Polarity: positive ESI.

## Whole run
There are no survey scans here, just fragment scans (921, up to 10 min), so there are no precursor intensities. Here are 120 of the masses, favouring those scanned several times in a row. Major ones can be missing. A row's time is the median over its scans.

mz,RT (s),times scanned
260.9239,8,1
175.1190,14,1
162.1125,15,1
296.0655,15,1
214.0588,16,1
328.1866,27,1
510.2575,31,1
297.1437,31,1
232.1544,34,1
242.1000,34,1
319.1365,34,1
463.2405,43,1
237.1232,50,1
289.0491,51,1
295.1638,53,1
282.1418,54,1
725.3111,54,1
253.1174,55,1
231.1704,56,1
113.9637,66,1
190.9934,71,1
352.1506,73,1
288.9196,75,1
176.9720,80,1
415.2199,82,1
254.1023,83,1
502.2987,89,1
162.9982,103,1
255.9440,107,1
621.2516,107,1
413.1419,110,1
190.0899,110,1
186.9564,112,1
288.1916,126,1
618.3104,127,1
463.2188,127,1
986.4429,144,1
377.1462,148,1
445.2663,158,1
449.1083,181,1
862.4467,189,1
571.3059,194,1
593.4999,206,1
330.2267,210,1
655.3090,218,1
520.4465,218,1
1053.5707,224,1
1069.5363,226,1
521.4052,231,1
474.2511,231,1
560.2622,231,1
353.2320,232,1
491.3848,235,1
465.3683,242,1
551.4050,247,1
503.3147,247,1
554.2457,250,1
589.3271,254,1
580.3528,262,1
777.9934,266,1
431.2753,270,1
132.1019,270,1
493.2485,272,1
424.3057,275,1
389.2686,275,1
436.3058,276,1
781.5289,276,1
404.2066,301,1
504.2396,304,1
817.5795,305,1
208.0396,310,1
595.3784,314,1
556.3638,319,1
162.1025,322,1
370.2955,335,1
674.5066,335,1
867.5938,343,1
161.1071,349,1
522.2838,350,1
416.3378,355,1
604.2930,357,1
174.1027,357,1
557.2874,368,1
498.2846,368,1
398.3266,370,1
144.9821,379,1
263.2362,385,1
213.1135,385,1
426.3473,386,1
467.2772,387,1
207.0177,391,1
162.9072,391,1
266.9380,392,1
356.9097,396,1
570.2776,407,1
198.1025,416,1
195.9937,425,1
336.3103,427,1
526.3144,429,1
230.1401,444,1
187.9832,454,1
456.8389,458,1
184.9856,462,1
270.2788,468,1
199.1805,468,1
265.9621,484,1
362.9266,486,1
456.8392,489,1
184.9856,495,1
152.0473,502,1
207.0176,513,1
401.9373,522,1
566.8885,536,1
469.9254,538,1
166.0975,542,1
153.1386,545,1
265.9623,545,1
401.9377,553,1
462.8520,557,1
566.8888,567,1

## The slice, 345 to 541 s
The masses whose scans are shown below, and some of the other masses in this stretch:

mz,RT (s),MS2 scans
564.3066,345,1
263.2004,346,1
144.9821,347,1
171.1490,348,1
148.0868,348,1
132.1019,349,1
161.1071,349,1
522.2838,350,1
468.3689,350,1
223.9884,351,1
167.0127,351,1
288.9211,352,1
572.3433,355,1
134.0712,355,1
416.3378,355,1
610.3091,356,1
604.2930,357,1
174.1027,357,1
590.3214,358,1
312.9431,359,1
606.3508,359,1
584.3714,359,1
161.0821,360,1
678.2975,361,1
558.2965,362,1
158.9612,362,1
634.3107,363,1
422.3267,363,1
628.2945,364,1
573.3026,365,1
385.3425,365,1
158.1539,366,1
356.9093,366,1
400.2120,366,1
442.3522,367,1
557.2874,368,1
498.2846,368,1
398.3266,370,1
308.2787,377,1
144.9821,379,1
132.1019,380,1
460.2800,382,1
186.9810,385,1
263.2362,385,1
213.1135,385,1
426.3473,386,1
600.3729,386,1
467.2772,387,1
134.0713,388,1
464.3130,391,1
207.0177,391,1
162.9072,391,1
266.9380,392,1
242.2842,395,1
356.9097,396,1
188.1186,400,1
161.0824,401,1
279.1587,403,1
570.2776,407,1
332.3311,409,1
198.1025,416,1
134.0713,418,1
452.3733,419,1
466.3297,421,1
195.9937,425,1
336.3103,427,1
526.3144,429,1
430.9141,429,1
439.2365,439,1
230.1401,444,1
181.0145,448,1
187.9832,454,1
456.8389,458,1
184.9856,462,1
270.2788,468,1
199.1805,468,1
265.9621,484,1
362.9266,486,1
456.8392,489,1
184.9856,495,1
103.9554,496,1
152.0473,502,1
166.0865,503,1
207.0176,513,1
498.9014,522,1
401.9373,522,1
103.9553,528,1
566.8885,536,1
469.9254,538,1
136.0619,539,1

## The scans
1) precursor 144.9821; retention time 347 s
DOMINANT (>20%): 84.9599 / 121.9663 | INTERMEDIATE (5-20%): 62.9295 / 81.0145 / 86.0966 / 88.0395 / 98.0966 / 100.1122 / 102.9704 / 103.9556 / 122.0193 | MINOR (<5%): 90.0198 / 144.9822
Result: Likely inorganic or metal-containing ion.

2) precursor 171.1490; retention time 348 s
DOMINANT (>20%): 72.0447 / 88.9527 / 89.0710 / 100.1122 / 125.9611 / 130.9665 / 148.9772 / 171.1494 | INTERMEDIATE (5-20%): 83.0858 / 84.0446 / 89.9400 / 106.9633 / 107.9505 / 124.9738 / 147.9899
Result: Ion C9H19N2O+, likely [M+H]+ of C9H18N2O; structure open. Much of the strong signal is not assigned to this ion.

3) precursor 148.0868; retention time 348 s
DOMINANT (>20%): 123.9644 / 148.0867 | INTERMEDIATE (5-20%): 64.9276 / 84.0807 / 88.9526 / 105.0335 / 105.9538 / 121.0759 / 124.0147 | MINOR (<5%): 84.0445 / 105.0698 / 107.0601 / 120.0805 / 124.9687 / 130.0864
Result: Tentative composition C8H10N3+. This scan alone may not settle the call.

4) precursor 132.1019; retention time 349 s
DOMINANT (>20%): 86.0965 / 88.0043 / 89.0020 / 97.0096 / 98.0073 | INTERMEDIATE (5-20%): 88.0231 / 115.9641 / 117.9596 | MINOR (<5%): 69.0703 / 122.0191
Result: Tentatively Leucine, CC(C)CC(N)C(=O)O or a related isomer (C6H13NO2, [M+H]+). Much of the strong signal is not assigned to this ion.

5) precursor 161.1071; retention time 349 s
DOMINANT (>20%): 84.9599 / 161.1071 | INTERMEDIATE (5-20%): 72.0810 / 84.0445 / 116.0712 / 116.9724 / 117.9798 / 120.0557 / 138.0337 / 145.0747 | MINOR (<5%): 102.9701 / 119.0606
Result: Tentative composition C10H13N2+. This scan alone may not settle the call.

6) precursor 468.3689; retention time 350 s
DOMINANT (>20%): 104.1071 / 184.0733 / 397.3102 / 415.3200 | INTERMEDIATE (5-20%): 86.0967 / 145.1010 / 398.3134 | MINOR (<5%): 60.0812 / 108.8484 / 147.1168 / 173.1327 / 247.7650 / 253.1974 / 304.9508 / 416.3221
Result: Fragments with one fitting formula: 145.1010 C11H13+, 104.1071 C5H14NO+, 86.0967 C5H12N+. No formula scored well. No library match.

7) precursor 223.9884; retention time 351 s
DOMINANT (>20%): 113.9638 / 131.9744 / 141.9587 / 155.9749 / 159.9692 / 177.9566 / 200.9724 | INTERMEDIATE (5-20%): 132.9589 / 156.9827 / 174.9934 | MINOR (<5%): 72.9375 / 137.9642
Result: Likely inorganic or metal-containing ion.

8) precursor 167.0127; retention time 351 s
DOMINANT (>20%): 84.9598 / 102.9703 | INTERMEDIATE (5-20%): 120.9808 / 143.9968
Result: Likely inorganic or metal-containing ion.

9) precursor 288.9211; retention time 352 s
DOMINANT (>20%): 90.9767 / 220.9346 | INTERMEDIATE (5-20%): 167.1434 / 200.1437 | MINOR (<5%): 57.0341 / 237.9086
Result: Likely inorganic or metal-containing ion.

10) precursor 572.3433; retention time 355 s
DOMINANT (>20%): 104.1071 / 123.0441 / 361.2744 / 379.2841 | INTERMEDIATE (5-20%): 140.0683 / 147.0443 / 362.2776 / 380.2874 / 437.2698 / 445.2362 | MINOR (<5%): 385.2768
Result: The ion is C29H50NO10+.
Annotated peaks: 123.0441 C7H7O2+; 147.0443 C9H7O2+; 361.2744 C23H37O3+; 379.2841 C23H39O4+ loss of C6H11NO6; 437.2698 C28H37O4+

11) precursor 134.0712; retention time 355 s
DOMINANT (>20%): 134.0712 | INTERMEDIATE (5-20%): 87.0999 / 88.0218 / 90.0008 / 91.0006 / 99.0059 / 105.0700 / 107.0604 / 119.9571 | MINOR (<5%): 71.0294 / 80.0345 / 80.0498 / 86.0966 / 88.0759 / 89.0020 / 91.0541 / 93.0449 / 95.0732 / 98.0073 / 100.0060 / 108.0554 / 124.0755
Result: Ion C7H8N3+, likely [M+H]+ of C7H7N3; structure open.

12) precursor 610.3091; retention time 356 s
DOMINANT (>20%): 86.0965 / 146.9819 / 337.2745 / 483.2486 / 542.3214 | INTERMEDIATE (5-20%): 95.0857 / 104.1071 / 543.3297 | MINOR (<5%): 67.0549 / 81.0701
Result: Fragments with one fitting formula: 104.1071 C5H14NO+, 95.0857 C7H11+, 86.0965 C5H12N+. No formula scored well. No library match.

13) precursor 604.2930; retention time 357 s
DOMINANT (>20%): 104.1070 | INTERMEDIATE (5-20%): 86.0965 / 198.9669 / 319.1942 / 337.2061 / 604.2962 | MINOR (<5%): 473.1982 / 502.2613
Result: Fragments with one fitting formula: 104.1070 C5H14NO+, 86.0965 C5H12N+. No formula scored well. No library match.

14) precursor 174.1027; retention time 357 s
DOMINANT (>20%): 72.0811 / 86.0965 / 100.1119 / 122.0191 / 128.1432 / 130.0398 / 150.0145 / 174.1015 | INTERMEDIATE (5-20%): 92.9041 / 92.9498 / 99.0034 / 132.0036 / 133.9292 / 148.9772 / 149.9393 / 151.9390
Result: Tentative composition C10H12N3+. This spectrum alone may not be enough to confirm it.

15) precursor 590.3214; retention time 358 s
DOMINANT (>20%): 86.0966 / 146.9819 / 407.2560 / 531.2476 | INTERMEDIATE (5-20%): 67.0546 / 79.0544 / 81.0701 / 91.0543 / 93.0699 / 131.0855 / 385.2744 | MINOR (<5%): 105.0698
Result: Tentatively the lipid LPC 22:6 (C30H50NO7P, [M+Na]+).
Annotated peaks: 67.0546 C5H7+; 79.0544 C6H7+; 81.0701 C6H9+; 86.0966 C5H12N+; 91.0543 C7H7+; 93.0699 C7H9+; 105.0698 C8H9+; 131.0855 C10H11+; 146.9819 C2H5NaO4P+; 385.2744 C25H37O3+; 531.2476 C27H41NaO7P+ loss of C3H9N

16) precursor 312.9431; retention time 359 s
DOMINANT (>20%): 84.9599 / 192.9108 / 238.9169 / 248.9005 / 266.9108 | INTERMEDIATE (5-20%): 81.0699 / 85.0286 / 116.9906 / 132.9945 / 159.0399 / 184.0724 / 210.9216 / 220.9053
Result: Likely inorganic or metal-containing ion.

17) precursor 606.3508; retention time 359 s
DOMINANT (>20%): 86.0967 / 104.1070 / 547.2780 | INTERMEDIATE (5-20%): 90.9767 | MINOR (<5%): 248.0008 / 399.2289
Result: Tentatively the lipid LPC 23:5 (C31H54NO7P, [M+Na]+).
Annotated peaks: 86.0967 C5H12N+; 104.1070 C5H14NO+; 547.2780 C28H45NaO7P+ loss of C3H9N

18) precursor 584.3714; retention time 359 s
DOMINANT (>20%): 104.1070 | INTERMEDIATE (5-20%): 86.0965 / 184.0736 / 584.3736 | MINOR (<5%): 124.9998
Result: Tentative composition C31H55NO7P+.
Annotated peaks: 86.0965 C5H12N+; 104.1070 C5H14NO+; 124.9998 C2H6O4P+; 184.0736 C5H15NO4P+; 584.3736 precursor

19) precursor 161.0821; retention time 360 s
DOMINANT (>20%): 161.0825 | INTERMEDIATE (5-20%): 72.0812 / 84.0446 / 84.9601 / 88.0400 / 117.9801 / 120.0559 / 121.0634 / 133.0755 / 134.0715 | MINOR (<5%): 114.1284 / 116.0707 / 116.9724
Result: Tentative composition C8H9N4+. This scan alone may not settle the call.

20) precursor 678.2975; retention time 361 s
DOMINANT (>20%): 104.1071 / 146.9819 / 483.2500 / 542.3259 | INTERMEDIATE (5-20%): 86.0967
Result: Fragments with one fitting formula: 104.1071 C5H14NO+, 86.0967 C5H12N+. No formula scored well. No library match.

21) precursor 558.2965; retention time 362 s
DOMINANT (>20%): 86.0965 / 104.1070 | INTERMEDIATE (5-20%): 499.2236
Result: Tentatively the lipid LPC 18:2 (C26H50NO7P, [M+K]+).
Annotated peaks: 86.0965 C5H12N+; 104.1070 C5H14NO+; 499.2236 C23H41KO7P+ loss of C3H9N

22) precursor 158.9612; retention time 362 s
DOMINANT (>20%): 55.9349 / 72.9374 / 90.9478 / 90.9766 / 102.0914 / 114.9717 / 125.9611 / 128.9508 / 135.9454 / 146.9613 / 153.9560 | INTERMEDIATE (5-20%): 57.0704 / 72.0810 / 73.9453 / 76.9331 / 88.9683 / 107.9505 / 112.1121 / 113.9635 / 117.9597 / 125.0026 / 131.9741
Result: Likely inorganic or metal-containing ion.

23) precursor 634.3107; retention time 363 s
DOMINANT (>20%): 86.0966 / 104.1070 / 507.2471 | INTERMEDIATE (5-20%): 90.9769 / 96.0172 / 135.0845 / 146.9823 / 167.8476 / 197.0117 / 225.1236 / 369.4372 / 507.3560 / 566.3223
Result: Fragments with one fitting formula: 104.1070 C5H14NO+, 86.0966 C5H12N+. No formula scored well. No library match.

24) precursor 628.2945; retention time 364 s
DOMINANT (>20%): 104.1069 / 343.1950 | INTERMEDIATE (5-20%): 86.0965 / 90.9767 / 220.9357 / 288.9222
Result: Fragments with one fitting formula: 104.1069 C5H14NO+, 86.0965 C5H12N+. No formula scored well. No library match.

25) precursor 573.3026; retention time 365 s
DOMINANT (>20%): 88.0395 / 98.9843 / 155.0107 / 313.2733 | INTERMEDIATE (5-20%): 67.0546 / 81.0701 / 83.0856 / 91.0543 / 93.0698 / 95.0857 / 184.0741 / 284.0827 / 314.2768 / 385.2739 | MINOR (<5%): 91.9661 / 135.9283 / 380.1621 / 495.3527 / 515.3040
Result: Probably LPI 16:0, C25H49O12P, as [M+H]+. This scan alone may not settle the call.
Annotated peaks: 67.0546 C5H7+; 81.0701 C6H9+; 83.0856 C6H11+; 91.0543 C7H7+; 93.0698 C7H9+; 95.0857 C7H11+; 98.9843 H4O4P+; 155.0107 C3H8O5P+; 313.2733 C19H37O3+

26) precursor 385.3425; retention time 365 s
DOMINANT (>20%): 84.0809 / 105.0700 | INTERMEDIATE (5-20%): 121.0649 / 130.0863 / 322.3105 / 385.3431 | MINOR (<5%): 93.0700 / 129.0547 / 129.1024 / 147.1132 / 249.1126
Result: Tentatively Lys-C16:0, CCCCCCCCCCCCCCCC(=O)NC(CCCCN)C(=O)O or a related isomer (C22H44N2O3, [M+H]+). This scan alone may not settle the call.
Annotated peaks: 84.0809 C5H10N+; 93.0700 C7H9+; 105.0700 C8H9+; 121.0649 C8H9O+; 129.0547 C6H9O3+; 129.1024 C6H13N2O+; 130.0863 C6H12NO2+; 147.1132 C6H15N2O2+; 322.3105 C21H40NO+ loss of CH5NO2; 385.3431 precursor

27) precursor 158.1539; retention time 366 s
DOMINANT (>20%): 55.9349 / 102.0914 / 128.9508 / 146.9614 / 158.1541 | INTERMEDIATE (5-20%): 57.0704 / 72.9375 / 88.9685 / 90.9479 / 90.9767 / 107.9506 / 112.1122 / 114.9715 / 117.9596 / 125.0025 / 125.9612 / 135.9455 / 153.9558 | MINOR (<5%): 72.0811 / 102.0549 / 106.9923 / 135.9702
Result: Ion C9H20NO+, likely [M+H]+ of C9H19NO; structure open.

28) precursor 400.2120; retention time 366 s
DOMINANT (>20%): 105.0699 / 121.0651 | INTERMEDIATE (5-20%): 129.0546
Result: Tentative composition C23H30NO5+.
Annotated peaks: 105.0699 C8H9+; 121.0651 C8H9O+; 129.0546 C6H9O3+

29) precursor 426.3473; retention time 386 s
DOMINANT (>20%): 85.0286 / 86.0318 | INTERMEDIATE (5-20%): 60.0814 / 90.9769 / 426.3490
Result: Fragments with one fitting formula: 85.0286 C4H5O2+, 60.0814 C3H10N+. No formula scored well. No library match.

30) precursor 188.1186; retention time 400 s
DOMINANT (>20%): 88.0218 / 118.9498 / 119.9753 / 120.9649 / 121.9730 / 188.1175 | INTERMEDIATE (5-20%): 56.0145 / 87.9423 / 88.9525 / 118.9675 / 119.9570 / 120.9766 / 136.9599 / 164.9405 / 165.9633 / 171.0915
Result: Mass differences fit NH3 to 171.0915. Fragments with one fitting formula: 171.0915 C11H11N2+. No formula scored well. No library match.

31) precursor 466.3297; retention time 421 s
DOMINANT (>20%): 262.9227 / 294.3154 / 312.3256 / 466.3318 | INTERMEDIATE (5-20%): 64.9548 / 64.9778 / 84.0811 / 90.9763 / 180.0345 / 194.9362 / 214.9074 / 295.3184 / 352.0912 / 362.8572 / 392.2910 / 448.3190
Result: Ion C23H49NO6P+, likely [M+H]+ of C23H48NO6P; structure open.
Chance of each structure for C23H48NO6P [M+H]+: CCCCCCCCC=CCCCCCCCCNCCOP(=O)(O)OCC(O)CO (in silico) (15%); not listed (85%)
Annotated peaks: 84.0811 C5H10N+; 294.3154 C20H40N+ loss of C3H9O6P; 312.3256 C20H42NO+ loss of C3H7O5P; 392.2910 C20H43NO4P+ loss of C3H6O2; 448.3190 C23H47NO5P+ loss of H2O; 466.3318 precursor

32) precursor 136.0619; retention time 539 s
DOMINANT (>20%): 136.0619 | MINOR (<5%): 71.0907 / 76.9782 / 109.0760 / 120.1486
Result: Tentative composition C5H6N5+.

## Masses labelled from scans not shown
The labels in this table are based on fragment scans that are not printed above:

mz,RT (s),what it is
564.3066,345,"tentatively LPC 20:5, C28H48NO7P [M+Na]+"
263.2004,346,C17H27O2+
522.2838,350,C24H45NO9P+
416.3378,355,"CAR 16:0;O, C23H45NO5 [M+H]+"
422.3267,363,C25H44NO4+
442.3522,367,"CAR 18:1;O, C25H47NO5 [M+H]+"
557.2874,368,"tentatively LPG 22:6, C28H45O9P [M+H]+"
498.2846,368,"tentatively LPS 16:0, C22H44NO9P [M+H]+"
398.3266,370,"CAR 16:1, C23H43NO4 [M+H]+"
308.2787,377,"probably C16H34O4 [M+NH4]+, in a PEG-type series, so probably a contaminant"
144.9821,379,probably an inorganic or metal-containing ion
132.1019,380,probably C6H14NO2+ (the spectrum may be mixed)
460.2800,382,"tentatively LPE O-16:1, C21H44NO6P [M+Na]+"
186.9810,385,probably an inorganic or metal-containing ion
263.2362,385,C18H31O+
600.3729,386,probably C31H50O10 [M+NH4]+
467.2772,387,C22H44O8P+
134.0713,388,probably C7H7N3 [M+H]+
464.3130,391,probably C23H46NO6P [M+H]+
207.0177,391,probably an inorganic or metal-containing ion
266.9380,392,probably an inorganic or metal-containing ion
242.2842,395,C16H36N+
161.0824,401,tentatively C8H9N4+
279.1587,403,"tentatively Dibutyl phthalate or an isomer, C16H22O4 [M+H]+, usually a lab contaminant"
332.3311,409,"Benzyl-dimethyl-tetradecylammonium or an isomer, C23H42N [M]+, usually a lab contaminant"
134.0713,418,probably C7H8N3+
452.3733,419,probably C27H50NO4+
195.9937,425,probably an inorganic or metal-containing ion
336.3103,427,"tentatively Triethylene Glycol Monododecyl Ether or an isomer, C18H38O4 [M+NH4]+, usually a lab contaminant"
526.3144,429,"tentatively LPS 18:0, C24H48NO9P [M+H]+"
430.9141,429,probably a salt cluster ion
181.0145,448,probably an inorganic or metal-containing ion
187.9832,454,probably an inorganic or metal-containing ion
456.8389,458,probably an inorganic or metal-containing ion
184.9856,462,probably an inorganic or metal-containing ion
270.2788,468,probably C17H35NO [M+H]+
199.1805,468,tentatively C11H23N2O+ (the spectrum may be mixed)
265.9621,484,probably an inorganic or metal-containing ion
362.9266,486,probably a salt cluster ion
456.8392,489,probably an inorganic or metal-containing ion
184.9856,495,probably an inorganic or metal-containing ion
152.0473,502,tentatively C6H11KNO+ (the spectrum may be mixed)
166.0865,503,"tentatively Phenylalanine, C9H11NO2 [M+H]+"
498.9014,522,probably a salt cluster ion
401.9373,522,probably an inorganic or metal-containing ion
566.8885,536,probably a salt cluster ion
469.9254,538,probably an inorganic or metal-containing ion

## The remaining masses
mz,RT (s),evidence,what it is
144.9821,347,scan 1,probably an inorganic or metal-containing ion
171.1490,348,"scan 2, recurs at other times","probably C9H18N2O [M+H]+ (the spectrum may be mixed) (perhaps background, or a peak's tail)"
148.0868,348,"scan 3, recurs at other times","tentatively C8H10N3+ (perhaps background, or a peak's tail)"
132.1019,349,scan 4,"tentatively Leucine or an isomer, C6H13NO2 [M+H]+ (the spectrum may be mixed)"
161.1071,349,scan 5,tentatively C10H13N2+
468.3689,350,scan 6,unknown
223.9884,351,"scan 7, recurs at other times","probably an inorganic or metal-containing ion (perhaps background, or a peak's tail)"
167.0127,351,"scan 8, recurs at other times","probably an inorganic or metal-containing ion (perhaps background, or a peak's tail)"
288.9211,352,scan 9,probably an inorganic or metal-containing ion
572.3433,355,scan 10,C29H50NO10+
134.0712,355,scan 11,probably C7H7N3 [M+H]+
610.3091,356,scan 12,unknown
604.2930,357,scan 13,unknown
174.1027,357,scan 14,tentatively C10H12N3+
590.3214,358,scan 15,"tentatively LPC 22:6, C30H50NO7P [M+Na]+"
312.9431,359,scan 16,probably an inorganic or metal-containing ion
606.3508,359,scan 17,"tentatively LPC 23:5, C31H54NO7P [M+Na]+"
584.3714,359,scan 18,tentatively C31H55NO7P+
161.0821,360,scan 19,tentatively C8H9N4+
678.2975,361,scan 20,unknown
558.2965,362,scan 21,"tentatively LPC 18:2, C26H50NO7P [M+K]+"
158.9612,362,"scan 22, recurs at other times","probably an inorganic or metal-containing ion (perhaps background, or a peak's tail)"
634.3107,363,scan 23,unknown
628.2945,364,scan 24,unknown
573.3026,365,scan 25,"likely LPI 16:0, C25H49O12P [M+H]+"
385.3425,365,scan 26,"tentatively Lys-C16:0 or an isomer, C22H44N2O3 [M+H]+"
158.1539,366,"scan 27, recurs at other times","probably C9H19NO [M+H]+ (perhaps background, or a peak's tail)"
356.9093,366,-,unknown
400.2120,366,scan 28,tentatively C23H30NO5+
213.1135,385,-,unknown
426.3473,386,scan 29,unknown
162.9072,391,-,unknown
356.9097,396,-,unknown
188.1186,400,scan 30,unknown
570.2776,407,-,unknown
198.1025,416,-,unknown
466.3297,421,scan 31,probably C23H48NO6P [M+H]+
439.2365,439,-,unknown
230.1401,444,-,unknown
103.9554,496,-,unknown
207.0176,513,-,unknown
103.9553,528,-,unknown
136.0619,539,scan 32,tentatively C5H6N5+